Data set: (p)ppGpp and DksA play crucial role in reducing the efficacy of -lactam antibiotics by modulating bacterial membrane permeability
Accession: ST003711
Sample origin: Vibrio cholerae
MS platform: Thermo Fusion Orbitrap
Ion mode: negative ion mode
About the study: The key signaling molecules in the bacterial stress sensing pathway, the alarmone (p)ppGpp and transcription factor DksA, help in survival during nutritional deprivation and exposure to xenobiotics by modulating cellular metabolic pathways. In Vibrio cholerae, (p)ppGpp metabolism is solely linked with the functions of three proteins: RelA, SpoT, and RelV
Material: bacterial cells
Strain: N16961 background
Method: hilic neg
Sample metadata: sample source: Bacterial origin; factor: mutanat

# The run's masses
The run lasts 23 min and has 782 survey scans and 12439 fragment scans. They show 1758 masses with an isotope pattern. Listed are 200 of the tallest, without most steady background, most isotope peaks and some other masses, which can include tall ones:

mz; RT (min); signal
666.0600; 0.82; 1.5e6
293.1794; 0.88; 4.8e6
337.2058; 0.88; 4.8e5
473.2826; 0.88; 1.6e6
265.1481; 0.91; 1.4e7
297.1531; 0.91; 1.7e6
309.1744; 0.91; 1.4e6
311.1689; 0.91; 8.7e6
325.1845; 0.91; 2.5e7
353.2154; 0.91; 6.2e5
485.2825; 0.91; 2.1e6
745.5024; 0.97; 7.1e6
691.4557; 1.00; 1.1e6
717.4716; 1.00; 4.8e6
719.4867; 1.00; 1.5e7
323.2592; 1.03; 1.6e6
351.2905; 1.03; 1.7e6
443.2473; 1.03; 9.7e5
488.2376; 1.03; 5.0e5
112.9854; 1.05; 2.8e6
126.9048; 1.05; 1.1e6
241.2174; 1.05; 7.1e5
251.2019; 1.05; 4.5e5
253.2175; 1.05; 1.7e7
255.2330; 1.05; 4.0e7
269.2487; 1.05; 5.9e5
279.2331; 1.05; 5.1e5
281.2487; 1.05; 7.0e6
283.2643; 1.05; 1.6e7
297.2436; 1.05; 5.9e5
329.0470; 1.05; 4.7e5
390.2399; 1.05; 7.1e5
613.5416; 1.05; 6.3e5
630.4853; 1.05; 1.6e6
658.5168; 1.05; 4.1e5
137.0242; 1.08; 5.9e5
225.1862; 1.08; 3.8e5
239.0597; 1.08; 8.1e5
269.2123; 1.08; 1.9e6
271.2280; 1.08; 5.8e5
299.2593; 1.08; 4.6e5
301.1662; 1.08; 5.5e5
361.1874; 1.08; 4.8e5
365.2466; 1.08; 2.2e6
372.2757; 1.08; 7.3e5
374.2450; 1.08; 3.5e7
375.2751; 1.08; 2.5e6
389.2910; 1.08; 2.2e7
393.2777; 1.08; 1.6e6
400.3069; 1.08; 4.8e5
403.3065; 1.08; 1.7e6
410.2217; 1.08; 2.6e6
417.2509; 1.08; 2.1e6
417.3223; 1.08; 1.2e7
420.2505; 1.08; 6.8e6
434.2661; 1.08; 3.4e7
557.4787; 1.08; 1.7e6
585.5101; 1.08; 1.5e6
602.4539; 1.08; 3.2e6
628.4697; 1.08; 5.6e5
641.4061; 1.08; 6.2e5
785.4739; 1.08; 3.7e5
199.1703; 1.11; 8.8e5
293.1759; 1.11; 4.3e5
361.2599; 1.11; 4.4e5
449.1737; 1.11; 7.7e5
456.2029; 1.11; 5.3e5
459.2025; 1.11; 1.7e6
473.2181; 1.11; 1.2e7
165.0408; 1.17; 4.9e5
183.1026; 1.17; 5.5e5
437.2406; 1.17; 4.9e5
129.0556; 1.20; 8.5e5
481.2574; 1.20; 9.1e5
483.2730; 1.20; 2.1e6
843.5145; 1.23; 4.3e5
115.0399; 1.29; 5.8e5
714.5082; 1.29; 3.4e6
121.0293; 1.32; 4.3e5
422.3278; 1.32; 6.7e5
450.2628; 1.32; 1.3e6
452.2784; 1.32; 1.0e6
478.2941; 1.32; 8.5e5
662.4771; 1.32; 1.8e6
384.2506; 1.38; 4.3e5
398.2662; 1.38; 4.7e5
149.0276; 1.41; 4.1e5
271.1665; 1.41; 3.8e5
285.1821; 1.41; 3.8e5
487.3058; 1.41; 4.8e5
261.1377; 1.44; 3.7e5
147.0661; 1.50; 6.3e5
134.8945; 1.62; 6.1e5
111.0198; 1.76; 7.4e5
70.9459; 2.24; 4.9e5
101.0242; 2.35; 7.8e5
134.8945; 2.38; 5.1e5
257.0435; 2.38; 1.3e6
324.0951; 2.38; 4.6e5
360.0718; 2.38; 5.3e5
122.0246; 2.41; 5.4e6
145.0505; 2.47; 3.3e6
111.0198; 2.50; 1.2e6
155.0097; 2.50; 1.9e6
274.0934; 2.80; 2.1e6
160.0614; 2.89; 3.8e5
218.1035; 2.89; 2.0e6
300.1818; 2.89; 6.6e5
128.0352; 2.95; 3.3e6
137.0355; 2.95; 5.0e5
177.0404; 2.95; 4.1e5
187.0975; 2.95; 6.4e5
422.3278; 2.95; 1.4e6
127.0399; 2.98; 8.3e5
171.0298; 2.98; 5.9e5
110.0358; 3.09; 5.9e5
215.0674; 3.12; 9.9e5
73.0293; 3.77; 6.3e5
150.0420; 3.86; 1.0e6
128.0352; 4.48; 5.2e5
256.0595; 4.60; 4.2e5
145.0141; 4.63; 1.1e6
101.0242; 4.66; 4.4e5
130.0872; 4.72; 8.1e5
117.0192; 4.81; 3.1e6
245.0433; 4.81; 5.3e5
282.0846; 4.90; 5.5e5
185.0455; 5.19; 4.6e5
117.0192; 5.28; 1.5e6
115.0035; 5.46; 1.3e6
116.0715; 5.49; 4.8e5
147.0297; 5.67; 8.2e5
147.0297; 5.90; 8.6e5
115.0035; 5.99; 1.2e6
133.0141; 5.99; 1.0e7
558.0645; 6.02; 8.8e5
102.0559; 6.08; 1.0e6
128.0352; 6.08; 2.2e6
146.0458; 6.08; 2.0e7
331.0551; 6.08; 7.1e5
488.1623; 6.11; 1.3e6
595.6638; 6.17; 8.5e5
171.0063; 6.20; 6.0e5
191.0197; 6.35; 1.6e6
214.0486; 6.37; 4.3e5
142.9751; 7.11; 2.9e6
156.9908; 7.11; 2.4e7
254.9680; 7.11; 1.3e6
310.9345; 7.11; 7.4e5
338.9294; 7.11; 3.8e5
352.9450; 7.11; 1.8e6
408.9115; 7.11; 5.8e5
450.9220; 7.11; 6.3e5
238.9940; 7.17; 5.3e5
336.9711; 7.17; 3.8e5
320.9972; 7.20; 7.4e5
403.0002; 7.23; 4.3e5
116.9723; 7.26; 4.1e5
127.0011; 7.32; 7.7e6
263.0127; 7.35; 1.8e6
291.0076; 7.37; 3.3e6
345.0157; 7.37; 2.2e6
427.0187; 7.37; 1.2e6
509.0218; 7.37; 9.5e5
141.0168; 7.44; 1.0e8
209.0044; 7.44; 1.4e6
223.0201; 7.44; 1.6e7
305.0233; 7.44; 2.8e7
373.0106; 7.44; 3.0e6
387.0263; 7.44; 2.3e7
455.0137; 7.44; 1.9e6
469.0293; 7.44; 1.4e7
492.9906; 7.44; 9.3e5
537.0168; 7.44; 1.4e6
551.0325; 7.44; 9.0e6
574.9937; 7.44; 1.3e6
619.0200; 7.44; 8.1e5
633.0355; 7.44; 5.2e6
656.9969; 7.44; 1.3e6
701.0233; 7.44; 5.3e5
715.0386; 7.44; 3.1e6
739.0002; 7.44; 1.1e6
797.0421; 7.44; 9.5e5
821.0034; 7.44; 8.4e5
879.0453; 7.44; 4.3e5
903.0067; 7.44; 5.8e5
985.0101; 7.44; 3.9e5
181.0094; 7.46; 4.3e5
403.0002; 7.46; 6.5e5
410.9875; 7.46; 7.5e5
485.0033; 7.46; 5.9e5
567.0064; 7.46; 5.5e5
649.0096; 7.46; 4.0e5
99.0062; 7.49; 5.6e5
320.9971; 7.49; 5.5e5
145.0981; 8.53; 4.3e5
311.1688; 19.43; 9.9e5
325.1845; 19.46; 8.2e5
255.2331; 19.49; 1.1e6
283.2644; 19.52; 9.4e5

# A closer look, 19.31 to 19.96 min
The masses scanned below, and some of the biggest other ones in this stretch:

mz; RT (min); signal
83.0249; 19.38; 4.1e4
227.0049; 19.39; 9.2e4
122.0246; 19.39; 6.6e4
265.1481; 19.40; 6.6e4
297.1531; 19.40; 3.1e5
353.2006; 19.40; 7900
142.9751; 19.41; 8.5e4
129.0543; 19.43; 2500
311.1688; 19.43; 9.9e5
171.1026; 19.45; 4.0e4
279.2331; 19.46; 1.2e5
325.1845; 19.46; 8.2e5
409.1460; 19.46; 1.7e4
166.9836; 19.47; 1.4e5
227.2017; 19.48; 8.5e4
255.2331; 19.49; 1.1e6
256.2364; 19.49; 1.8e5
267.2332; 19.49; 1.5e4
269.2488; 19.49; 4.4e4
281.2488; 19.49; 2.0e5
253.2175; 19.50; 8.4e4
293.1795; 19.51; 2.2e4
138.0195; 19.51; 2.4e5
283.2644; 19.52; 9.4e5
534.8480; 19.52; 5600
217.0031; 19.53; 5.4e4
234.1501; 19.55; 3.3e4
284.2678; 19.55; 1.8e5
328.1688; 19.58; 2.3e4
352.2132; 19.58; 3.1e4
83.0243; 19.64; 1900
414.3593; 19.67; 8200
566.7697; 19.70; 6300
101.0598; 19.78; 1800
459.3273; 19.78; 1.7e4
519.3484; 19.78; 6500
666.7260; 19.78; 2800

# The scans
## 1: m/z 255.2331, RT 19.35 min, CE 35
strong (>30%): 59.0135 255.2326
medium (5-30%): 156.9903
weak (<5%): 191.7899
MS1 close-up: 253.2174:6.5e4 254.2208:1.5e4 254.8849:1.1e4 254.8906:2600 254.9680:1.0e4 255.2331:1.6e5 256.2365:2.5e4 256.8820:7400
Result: Likely formula C16H32O2 ([M-H]-, ion C16H31O2-).
Assigned peaks: 59.0135: C2H3O2-; 255.2326: precursor
Ranked candidates for C16H32O2 [M-H]-: 0.25 Tetradecyl acetate, CCCCCCCCCCCCCCOC(C)=O; 0.04 tetradecan-2-yl acetate, CCCCCCCCCCCCC(C)OC(C)=O; 0.03 tetradecan-6-yl acetate, CCCCCCCCC(CCCCC)OC(C)=O; 0.03 tetradecan-7-yl acetate, CCCCCCCC(CCCCCC)OC(C)=O; 0.65 other

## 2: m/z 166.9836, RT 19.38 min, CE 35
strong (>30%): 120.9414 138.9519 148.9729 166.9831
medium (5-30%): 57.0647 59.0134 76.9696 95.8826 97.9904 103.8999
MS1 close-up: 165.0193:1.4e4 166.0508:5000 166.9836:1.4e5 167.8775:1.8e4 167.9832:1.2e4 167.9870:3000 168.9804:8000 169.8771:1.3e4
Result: Reads as inorganic or metal-containing ion.

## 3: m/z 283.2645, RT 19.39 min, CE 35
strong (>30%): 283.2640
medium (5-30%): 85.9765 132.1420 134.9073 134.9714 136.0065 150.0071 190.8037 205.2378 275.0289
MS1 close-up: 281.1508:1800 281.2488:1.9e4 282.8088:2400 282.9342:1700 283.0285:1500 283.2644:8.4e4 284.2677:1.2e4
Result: Tentative composition C18H35O2-.

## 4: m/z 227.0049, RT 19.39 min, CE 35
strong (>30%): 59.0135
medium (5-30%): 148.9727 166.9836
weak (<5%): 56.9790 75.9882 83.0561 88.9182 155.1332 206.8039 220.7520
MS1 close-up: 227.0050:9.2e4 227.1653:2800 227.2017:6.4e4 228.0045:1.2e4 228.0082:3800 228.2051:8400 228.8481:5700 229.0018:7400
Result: Mass differences fit C2H4O2 to 166.9836. Tentative formulas, best first: C6H11O5S2- 0.13.

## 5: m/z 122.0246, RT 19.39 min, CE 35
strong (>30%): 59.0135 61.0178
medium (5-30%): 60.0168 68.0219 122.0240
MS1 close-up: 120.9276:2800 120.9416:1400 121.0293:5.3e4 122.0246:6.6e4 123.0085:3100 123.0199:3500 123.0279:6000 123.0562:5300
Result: Tentative composition C6H4NO2-. A better scan would help confirm this.

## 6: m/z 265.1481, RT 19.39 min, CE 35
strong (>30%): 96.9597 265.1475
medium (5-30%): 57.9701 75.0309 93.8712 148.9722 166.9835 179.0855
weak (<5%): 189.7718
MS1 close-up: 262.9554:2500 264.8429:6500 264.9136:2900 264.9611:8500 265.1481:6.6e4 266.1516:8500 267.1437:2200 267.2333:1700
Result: Likely formula C12H26O4S ([M-H]-, ion C12H25O4S-). Likely class: Organic sulfuric acids and derivatives.
Assigned peaks: 96.9597: HO4S-; 265.1475: precursor

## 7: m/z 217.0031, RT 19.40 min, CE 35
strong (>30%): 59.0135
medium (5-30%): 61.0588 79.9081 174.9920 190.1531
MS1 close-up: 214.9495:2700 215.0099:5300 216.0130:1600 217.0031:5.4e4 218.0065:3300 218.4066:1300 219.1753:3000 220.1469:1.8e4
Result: Mass differences fit C2H2O to 174.9920.

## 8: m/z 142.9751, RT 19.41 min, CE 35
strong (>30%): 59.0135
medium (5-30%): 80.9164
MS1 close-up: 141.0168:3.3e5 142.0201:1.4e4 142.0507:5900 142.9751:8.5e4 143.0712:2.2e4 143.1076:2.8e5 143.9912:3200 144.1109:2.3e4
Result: Tentative composition C2H4ClO5-. Another ion of the same compound would help confirm this. The spectrum may be mixed.

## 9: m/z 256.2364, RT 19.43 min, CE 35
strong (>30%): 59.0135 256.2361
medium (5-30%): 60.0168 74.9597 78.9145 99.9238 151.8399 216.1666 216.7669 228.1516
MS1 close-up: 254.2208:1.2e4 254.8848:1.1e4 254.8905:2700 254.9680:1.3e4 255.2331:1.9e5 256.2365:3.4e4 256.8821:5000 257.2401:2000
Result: Likely formula C16H32O2 ([M-H]-, ion C16H31O2-). Likely class: Fatty Acyls. What was isolated is the M+1 isotope of that ion.

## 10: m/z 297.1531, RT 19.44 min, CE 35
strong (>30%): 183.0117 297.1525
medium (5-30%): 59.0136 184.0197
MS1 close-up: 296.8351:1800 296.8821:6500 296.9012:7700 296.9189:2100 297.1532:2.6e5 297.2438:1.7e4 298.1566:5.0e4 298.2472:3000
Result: Likely formula C16H26O3S ([M-H]-, ion C16H25O3S-). Likely class: Benzene and substituted derivatives.
Assigned peaks: 59.0136: C2H3O2-; 183.0117: C8H7O3S-; 184.0197: C8H8O3S-•; 297.1525: precursor
Ranked candidates for C16H26O3S [M-H]-: 0.09 4-decan-2-ylbenzenesulfonic acid, CCCCCCCCC(C)c1ccc(S(=O)(=O)O)cc1; 0.06 4-decan-3-ylbenzenesulfonic acid, CCCCCCCC(CC)c1ccc(S(=O)(=O)O)cc1; 0.85 other

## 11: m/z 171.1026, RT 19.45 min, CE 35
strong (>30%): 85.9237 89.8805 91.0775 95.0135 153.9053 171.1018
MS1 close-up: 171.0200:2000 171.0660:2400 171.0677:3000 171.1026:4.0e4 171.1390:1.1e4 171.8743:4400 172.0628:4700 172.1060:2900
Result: Tentative composition C9H15O3-.

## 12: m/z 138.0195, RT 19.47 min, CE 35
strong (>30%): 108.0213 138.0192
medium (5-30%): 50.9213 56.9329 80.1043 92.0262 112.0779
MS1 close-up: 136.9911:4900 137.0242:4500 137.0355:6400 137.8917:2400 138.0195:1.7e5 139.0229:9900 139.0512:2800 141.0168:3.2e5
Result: Tentatively 4-Nitrophenol, O=[N+]([O-])c1ccc(O)cc1 (C6H5NO3, [M-H]-).

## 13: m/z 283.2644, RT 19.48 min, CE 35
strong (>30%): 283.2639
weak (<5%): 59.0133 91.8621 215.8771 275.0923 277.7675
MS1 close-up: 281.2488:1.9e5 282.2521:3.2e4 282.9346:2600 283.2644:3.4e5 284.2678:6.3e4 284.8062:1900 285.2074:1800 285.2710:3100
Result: Ion formula C18H35O2-; adduct and structure open.

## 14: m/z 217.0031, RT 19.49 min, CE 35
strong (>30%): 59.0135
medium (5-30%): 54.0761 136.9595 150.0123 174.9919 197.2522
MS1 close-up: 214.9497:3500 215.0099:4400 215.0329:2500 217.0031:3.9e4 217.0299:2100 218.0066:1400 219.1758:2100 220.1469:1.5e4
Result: Mass differences fit C2H2O to 174.9919. Tentative formulas, best first: C4H11O6P2- 0.11.

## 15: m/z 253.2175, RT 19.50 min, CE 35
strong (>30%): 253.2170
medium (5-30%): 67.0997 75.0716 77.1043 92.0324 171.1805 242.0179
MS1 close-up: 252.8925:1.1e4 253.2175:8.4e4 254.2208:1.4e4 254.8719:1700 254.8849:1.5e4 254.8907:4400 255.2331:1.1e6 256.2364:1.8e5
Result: Tentative composition C16H29O2-.

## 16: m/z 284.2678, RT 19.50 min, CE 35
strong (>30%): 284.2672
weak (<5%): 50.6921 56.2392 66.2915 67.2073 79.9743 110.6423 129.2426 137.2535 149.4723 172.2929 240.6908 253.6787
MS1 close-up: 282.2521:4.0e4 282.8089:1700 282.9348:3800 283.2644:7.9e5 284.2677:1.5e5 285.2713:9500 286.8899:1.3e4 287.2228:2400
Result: Ion formula C18H35O2-; adduct and structure open. What was isolated is the M+1 isotope of that ion.

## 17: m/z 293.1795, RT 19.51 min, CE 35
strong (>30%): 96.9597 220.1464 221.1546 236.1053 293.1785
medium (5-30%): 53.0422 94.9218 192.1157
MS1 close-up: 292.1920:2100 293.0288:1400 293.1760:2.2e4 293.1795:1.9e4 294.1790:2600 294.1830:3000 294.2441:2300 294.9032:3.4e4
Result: C14H30O4S, seen as [M-H]-. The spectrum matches Myristyl sulfate, CCCCCCCCCCCCCCOS(=O)(=O)O (MSI level 2). Branching and double-bond position are not determined by this spectrum. Belongs to Organic acids and derivatives > Organic sulfuric acids and derivatives.
Assigned peaks: 96.9597: HO4S-; 221.1546: C14H21O2-; 293.1785: precursor

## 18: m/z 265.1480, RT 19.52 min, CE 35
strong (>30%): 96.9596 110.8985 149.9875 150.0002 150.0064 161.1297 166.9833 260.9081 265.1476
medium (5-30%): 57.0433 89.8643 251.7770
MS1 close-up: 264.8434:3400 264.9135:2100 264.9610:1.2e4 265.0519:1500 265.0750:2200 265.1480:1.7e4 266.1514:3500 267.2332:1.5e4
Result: Tentative composition C12H25O4S-. Some main peaks are unassigned, so the spectrum may be mixed. The spectrum may be mixed.

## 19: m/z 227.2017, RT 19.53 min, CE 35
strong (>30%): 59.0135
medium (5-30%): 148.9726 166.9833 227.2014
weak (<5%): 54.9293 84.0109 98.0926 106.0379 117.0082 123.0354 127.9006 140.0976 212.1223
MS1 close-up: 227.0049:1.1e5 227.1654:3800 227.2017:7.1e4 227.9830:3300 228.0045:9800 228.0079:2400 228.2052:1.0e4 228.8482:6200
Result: Tentative formulas, best first: C14H27O2- 0.55. If right, neutral C14H28O2, [M-H]-. The spectrum may be mixed.

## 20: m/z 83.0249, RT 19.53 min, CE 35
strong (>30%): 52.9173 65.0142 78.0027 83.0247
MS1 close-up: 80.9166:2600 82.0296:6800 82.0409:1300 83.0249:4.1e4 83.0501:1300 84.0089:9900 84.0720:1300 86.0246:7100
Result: Tentative composition C3H3N2O-. A better scan would help confirm this.

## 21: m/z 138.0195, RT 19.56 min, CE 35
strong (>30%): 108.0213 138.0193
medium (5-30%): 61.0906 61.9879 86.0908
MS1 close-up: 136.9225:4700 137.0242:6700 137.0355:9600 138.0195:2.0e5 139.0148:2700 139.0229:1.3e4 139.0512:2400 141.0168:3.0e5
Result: Ion formula C6H4NO3-; adduct and structure open.

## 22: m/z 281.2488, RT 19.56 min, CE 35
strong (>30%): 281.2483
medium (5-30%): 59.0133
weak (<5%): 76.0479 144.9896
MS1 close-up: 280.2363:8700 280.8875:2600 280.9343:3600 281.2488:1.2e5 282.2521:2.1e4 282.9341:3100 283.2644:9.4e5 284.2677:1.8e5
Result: Tentative composition C18H33O2-.

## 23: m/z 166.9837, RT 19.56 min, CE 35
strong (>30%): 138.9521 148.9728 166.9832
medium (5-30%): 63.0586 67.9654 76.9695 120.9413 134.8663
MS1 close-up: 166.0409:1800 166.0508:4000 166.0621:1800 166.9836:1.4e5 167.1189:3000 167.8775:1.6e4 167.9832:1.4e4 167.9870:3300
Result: Reads as inorganic or metal-containing ion.

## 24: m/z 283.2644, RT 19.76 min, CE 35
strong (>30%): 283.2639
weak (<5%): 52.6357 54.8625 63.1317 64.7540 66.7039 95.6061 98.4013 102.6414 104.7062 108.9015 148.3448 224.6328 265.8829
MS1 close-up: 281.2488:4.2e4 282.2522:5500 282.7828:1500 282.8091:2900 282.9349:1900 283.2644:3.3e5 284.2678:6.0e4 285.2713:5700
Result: Ion formula C18H35O2-; adduct and structure open. A better scan would help confirm this.

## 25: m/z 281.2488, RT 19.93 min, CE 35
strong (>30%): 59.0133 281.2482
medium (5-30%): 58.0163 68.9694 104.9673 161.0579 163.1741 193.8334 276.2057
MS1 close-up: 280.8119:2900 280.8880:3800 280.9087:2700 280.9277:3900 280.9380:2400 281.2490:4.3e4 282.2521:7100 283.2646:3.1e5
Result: Tentative composition C18H33O2-.

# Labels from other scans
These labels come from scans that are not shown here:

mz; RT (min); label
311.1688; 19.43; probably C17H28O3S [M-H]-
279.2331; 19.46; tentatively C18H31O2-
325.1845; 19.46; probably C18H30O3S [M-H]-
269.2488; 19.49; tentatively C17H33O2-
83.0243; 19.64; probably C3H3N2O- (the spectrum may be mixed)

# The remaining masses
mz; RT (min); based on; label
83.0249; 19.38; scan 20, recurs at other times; tentatively C3H3N2O- (perhaps background, or a peak's tail)
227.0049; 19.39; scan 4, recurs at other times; no label (perhaps background, or a peak's tail)
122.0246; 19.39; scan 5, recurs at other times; tentatively C6H4NO2- (perhaps background, or a peak's tail)
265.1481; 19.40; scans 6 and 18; probably C12H26O4S [M-H]-
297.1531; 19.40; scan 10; probably C16H26O3S [M-H]-
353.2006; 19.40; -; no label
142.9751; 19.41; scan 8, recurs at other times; tentatively C2H4ClO5- (the spectrum may be mixed) (perhaps background, or a peak's tail)
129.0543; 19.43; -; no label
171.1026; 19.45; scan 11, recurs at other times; tentatively C9H15O3- (perhaps background, or a peak's tail)
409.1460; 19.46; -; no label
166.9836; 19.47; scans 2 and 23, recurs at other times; probably an inorganic or metal-containing ion (perhaps background, or a peak's tail)
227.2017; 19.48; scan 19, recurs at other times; no label (perhaps background, or a peak's tail)
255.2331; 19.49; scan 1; probably C16H32O2 [M-H]-
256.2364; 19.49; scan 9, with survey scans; probably an isotope peak of 255.2331
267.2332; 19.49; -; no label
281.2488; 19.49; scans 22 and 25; tentatively C18H33O2-
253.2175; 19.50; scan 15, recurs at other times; tentatively C16H29O2- (perhaps background, or a peak's tail)
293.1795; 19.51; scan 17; putatively Myristyl sulfate or an isomer, C14H30O4S [M-H]-, usually a lab contaminant
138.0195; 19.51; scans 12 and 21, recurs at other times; tentatively 4-Nitrophenol, C6H5NO3 [M-H]-, usually a lab contaminant (perhaps background, or a peak's tail)
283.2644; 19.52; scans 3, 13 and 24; tentatively C18H35O2-
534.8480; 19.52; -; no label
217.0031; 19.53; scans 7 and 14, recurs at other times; no label (perhaps background, or a peak's tail)
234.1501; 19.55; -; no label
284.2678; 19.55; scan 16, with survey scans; probably an isotope peak of 283.2644
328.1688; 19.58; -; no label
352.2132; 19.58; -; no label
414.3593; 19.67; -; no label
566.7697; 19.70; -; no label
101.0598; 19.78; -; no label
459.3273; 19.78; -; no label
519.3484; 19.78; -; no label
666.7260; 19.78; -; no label